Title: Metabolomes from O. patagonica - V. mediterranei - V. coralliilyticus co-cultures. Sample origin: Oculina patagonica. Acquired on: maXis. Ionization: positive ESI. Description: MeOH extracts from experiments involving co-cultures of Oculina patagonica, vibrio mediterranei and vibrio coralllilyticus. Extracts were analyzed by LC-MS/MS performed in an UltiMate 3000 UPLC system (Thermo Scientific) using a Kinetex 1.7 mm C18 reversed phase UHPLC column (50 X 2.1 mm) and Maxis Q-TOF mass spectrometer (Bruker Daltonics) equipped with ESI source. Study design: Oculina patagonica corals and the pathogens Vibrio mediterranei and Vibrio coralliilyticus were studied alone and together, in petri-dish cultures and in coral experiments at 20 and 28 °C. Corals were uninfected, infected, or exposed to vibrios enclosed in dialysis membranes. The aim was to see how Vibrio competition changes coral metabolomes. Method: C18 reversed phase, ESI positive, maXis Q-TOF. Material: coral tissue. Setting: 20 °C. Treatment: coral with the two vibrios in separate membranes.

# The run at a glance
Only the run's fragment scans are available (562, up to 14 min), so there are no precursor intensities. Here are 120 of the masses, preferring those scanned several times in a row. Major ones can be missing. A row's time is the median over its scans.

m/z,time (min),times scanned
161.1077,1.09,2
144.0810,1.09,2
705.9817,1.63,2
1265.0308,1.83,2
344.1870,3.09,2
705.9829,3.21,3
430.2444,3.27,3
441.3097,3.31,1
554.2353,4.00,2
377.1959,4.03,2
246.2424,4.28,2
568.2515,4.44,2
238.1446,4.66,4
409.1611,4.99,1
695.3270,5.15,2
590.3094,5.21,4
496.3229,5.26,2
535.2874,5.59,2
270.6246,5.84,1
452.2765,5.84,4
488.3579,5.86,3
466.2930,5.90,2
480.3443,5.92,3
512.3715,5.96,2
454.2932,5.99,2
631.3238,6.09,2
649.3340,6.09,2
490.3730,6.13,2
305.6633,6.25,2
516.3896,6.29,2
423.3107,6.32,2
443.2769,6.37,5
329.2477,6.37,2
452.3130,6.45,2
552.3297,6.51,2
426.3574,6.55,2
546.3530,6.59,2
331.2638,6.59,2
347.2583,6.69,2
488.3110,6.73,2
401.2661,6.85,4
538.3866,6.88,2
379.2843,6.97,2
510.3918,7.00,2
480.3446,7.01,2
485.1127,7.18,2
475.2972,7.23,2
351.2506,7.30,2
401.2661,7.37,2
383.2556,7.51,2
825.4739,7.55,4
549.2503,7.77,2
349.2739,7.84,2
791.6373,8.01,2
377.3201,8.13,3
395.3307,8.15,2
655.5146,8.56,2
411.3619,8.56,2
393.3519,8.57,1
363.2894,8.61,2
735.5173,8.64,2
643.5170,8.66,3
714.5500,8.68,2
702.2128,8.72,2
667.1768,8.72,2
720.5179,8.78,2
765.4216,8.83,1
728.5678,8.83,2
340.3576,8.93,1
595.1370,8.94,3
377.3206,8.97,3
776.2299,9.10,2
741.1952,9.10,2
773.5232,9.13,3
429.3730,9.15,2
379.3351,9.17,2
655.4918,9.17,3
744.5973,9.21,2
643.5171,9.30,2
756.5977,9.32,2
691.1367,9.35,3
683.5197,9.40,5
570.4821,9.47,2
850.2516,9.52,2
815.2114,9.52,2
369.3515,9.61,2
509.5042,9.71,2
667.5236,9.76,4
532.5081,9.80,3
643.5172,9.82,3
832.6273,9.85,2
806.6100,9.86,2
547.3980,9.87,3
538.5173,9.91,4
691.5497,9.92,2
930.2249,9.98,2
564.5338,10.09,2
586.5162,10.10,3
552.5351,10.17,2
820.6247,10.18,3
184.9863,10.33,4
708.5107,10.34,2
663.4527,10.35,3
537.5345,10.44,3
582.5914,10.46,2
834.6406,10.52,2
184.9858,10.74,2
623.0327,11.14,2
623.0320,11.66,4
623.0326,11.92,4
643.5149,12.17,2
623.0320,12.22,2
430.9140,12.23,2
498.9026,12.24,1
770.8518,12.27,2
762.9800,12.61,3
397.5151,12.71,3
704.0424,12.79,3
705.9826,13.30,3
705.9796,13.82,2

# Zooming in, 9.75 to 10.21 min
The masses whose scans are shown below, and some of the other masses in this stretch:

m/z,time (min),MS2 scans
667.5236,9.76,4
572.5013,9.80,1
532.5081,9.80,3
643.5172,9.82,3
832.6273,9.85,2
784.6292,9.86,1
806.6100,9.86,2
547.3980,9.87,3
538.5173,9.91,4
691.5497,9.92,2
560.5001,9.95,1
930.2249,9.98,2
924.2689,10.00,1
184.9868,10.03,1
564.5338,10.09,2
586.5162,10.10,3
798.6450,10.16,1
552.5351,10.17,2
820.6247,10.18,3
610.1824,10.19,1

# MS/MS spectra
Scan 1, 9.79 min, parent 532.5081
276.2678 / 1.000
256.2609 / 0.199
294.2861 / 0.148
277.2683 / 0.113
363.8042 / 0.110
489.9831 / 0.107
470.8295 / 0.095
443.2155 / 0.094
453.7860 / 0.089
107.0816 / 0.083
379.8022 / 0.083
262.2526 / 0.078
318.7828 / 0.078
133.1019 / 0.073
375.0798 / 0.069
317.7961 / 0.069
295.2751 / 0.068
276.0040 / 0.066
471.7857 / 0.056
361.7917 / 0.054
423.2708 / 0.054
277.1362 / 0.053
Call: Probably Cer 35:2;O2, C35H67NO3, as [M+H-H2O]+. Estimated probability 0.75.
Peaks:
133.1019 C10H13+
262.2526 C18H32N+
276.2678 C19H34N+

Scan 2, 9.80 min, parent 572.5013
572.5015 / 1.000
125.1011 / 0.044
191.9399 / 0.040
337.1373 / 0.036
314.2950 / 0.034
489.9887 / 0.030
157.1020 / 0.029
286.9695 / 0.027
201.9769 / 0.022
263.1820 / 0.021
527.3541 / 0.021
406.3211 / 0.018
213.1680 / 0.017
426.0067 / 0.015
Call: Ion formula probably C35H67NNaO3+. This ion alone may not settle the call.

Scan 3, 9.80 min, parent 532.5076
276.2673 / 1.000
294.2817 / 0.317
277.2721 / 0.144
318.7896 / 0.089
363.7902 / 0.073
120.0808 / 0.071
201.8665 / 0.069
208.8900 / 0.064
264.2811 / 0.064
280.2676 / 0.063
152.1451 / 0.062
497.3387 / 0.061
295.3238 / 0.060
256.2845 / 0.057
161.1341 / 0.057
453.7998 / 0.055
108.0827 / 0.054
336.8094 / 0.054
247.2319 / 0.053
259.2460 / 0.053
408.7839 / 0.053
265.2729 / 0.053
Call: The ion is C35H66NO2+. Estimated probability 0.98.
Peaks:
120.0808 C8H10N+
276.2673 C19H34N+
294.2817 C19H36NO+

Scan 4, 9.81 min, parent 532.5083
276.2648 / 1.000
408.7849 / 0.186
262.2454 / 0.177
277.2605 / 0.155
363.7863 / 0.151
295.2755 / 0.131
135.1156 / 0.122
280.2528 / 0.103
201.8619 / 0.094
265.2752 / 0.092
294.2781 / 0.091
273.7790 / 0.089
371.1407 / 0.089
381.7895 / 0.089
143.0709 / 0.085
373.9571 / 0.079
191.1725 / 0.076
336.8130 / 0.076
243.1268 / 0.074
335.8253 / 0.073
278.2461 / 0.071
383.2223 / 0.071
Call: The ion is C35H66NO2+. Some main peaks are unassigned, so the spectrum may be mixed.

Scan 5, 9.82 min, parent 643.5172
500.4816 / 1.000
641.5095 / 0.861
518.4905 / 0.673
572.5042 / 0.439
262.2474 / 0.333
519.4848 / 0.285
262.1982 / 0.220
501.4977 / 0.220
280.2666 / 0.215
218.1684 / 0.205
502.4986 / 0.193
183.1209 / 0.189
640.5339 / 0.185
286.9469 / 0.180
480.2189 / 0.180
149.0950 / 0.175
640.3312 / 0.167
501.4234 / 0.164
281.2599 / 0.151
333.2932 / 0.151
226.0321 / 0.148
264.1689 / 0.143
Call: Ion formula probably C36H72N2O5P+. Estimated probability 0.57.
Peaks:
149.0950 C10H13O+
281.2599 C17H33N2O+
500.4816 C34H62NO+
502.4986 C34H64NO+
518.4905 C34H64NO2+

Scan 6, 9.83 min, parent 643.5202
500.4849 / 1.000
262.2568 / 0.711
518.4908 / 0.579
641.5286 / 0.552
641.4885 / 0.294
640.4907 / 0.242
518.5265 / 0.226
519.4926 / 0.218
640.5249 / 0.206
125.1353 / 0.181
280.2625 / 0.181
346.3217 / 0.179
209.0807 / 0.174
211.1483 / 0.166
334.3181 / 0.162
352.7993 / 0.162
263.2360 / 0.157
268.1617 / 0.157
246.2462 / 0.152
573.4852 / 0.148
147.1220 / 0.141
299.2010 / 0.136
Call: Ion formula probably C36H72N2O5P+. This spectrum alone may not be enough to confirm it.

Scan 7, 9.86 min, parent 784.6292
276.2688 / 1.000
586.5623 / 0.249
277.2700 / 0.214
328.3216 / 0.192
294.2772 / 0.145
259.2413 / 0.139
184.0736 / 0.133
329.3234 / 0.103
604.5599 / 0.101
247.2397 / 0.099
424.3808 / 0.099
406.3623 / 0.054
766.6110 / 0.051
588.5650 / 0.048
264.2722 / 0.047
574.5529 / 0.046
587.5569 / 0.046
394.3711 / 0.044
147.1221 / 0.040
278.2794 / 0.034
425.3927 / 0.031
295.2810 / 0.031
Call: Probably HexCer 39:2;O3, C45H85NO9, as [M+H]+. Estimated probability 0.78.
Peaks:
259.2413 C19H31+
276.2688 C19H34N+
294.2772 C19H36NO+
328.3216 C20H42NO2+
329.3234 C24H41+
394.3711 C25H48NO2+
424.3808 C26H50NO3+
574.5529 C38H72NO2+

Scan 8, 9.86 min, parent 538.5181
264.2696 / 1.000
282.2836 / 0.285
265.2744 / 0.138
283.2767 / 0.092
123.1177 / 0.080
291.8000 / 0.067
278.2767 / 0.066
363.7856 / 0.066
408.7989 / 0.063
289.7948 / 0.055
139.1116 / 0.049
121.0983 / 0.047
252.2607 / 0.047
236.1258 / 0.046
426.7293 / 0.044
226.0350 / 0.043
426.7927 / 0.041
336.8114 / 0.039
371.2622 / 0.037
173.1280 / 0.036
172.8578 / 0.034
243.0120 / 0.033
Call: A weak lead: Cer 34:1;O2, C34H67NO3, [M+H]+. Estimated probability 0.50.
Peaks:
123.1177 C9H15+
139.1116 C9H15O+
264.2696 C18H34N+

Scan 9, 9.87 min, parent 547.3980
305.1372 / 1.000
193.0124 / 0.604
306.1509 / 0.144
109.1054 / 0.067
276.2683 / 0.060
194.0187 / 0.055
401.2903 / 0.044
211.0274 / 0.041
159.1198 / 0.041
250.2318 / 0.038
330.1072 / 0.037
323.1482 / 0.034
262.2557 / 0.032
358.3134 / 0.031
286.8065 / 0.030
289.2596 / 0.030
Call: Ion C33H55O6+, likely [M+H]+ of C33H54O6; structure open. A better scan would help confirm this. Estimated probability 0.77.
Peaks:
193.0124 C9H5O5+
305.1372 C17H21O5+
401.2903 C22H41O6+

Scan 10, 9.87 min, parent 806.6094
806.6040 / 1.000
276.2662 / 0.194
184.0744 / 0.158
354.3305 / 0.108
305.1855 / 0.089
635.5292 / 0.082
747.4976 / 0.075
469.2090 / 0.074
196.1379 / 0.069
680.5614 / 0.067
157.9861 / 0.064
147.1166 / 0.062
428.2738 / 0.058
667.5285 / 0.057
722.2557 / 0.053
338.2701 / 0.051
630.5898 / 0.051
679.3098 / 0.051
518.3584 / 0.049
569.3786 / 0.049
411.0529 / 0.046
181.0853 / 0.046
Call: Appears at about the same time as scan 7, and together they fit one molecule, C45H85NO9, as [M+H]+ there and [M+Na]+ here. From this scan alone: The ion is best explained as C47H85NO7P+.
Peaks:
147.1166 C11H15+
157.9861 CH5NO6P+
181.0853 C10H13O3+
305.1855 C15H30O4P+
338.2701 C20H36NO3+
518.3584 C27H53NO6P+
806.6040 C47H85NO7P+ precursor

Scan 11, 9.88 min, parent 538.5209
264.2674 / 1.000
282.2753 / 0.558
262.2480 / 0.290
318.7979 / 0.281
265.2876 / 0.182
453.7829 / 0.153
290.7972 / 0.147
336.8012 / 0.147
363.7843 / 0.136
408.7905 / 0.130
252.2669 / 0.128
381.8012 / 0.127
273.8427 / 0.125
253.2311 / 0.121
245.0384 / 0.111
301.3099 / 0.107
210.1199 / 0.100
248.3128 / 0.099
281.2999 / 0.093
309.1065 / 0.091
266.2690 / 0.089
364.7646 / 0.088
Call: Probably Cer 34:1;O2, C34H67NO3, as [M+H]+. Some main peaks are unassigned, so the spectrum may be mixed.

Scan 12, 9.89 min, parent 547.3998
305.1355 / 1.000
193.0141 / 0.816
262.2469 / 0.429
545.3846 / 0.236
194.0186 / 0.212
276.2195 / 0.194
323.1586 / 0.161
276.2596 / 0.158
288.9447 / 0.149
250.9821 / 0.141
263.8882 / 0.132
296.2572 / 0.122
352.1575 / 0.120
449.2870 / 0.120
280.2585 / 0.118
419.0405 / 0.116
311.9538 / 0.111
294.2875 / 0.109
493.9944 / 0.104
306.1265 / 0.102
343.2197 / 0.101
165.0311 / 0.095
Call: Ion C33H55O6+, likely [M+H]+ of C33H54O6; structure open. Some main peaks are unassigned, so the spectrum may be mixed.

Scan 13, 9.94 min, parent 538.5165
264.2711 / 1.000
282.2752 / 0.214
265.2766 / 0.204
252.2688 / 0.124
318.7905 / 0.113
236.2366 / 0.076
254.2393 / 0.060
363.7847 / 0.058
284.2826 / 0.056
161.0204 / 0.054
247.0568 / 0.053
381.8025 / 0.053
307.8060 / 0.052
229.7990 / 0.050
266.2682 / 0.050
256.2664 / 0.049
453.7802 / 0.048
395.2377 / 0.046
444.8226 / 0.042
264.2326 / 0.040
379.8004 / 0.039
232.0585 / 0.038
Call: A weak lead: Cer 34:1;O2, C34H67NO3, [M+H]+. Estimated probability 0.58.
Peaks:
236.2366 C16H30N+
252.2688 C17H34N+
264.2326 C17H30NO+
264.2711 C18H34N+

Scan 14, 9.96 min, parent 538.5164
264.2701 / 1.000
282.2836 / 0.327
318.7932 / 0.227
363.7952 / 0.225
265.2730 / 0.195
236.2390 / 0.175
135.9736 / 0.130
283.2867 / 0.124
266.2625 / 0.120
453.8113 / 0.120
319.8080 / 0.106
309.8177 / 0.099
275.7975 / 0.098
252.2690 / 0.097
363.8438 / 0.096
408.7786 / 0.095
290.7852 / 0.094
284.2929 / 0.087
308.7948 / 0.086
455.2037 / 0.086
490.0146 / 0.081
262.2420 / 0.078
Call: Ion C34H68NO3+, likely [M+H]+ of C34H67NO3; structure open. Estimated probability 0.89.
Peaks:
236.2390 C16H30N+
252.2690 C17H34N+
264.2701 C18H34N+
284.2929 C18H38NO+

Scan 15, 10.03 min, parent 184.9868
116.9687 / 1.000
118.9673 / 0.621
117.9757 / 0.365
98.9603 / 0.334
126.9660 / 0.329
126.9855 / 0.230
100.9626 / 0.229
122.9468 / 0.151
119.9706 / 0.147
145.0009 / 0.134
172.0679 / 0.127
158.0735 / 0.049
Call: Likely inorganic or metal-containing ion. Estimated probability 0.80.

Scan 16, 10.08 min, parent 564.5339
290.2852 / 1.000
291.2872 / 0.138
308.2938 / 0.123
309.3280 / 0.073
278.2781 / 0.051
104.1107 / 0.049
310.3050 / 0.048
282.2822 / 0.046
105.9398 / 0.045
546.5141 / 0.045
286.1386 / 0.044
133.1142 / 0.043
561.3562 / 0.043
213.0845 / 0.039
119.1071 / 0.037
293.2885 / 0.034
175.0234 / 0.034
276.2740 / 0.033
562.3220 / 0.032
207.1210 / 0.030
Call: Ion C36H70NO3+, likely [M+H]+ of C36H69NO3; structure open. A better scan would help confirm this. Estimated probability 0.92.
Peaks:
290.2852 C20H36N+
308.2938 C20H38NO+

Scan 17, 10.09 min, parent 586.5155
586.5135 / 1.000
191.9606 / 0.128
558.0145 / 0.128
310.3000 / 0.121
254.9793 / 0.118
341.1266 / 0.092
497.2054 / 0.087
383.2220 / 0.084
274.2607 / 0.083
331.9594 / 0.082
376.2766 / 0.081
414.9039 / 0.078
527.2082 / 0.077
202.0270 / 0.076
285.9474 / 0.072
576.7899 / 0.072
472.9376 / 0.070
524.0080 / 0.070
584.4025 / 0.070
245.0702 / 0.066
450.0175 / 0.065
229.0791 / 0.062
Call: Comes out with scan 16, and the two masses fit one molecule, C36H69NO3, as [M+H]+ there and [M+Na]+ here. So this ion is probably C36H69NNaO3+.

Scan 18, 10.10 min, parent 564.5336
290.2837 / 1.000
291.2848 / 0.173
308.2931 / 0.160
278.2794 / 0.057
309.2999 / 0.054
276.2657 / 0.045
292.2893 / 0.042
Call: Ion C36H70NO3+, likely [M+H]+ of C36H69NO3; structure open. A better scan would help confirm this. Estimated probability 0.92.
Peaks:
290.2837 C20H36N+
308.2931 C20H38NO+

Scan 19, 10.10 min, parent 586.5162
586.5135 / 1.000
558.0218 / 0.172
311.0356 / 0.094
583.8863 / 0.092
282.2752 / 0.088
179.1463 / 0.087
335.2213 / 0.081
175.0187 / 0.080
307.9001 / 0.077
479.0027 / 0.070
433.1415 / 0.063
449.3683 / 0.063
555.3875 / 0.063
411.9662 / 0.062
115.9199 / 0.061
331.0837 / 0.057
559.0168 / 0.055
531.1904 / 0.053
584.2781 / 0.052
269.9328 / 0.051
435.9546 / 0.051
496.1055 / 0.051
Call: Comes out with scan 16, and together they fit one molecule, C36H69NO3, as [M+H]+ there and [M+Na]+ here. That would make the ion C36H69NNaO3+.

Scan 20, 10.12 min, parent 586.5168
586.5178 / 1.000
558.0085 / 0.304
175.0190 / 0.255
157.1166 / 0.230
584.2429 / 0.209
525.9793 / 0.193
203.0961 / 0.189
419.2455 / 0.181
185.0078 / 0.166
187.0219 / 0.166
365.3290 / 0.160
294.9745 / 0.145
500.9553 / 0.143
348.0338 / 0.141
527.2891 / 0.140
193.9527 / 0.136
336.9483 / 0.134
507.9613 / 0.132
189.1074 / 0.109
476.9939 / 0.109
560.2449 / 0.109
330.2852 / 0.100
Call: Appears at about the same time as scan 16, and the two masses fit one molecule, C36H69NO3, as [M+H]+ there and [M+Na]+ here. That would make the ion C36H69NNaO3+.

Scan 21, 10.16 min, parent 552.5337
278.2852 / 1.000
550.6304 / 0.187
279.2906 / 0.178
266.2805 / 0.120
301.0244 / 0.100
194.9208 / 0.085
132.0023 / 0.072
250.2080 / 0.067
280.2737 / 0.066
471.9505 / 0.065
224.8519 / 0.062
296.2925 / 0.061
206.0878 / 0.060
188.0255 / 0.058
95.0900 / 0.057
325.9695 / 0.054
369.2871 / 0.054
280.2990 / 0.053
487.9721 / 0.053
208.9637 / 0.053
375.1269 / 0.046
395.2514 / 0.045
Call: Probably Cer 35:1;O2, C35H69NO3, as [M+H]+. Estimated probability 0.75.
Peaks:
278.2852 C19H36N+
280.2990 C19H38N+

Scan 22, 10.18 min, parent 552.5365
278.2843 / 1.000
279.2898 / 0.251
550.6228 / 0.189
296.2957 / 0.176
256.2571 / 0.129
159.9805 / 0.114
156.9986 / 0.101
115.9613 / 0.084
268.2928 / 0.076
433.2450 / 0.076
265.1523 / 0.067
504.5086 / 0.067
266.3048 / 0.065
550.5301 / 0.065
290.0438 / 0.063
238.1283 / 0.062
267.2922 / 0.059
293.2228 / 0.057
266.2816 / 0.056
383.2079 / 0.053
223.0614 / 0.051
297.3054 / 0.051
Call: A weak lead: Cer 35:1;O2, C35H69NO3, [M+H]+. Estimated probability 0.58.
Peaks:
278.2843 C19H36N+
296.2957 C19H38NO+

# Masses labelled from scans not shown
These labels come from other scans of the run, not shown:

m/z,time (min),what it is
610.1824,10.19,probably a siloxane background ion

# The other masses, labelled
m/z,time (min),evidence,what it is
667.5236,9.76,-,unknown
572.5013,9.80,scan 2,tentatively C35H67NNaO3+
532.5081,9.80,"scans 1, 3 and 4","likely Cer 35:2;O2, C35H67NO3 [M+H-H2O]+"
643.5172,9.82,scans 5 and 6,tentatively C36H72N2O5P+
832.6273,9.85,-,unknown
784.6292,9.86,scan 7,"likely HexCer 39:2;O3, C45H85NO9 [M+H]+"
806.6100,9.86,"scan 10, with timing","C47H85NO7P+, though it may just be [M+Na]+ of the molecule that gives 784.6292 (likely HexCer 39:2;O3)"
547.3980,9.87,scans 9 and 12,probably C33H54O6 [M+H]+
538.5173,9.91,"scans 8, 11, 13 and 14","likely Cer 34:1;O2, C34H67NO3 [M+H]+ (the spectrum may be mixed)"
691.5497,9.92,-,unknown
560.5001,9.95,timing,probably [M+Na]+ of the molecule that gives 538.5173 (likely Cer 34:1;O2)
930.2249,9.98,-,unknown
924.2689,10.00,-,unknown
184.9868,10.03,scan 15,probably an inorganic or metal-containing ion
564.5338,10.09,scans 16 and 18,probably C36H69NO3 [M+H]+
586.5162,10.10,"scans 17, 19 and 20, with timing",probably [M+Na]+ of the molecule that gives 564.5338 (C36H69NO3)
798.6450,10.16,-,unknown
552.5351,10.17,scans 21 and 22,"likely Cer 35:1;O2, C35H69NO3 [M+H]+"
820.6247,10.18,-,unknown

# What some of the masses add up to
- At 9.91 min, 2 masses probably come from one molecule, likely Cer 34:1;O2 (C34H67NO3): 538.5173 [M+H]+ and 560.5001 [M+Na]+.
- At 10.09 min, 2 masses probably come from one molecule, C36H69NO3: 564.5338 [M+H]+ and 586.5162 [M+Na]+.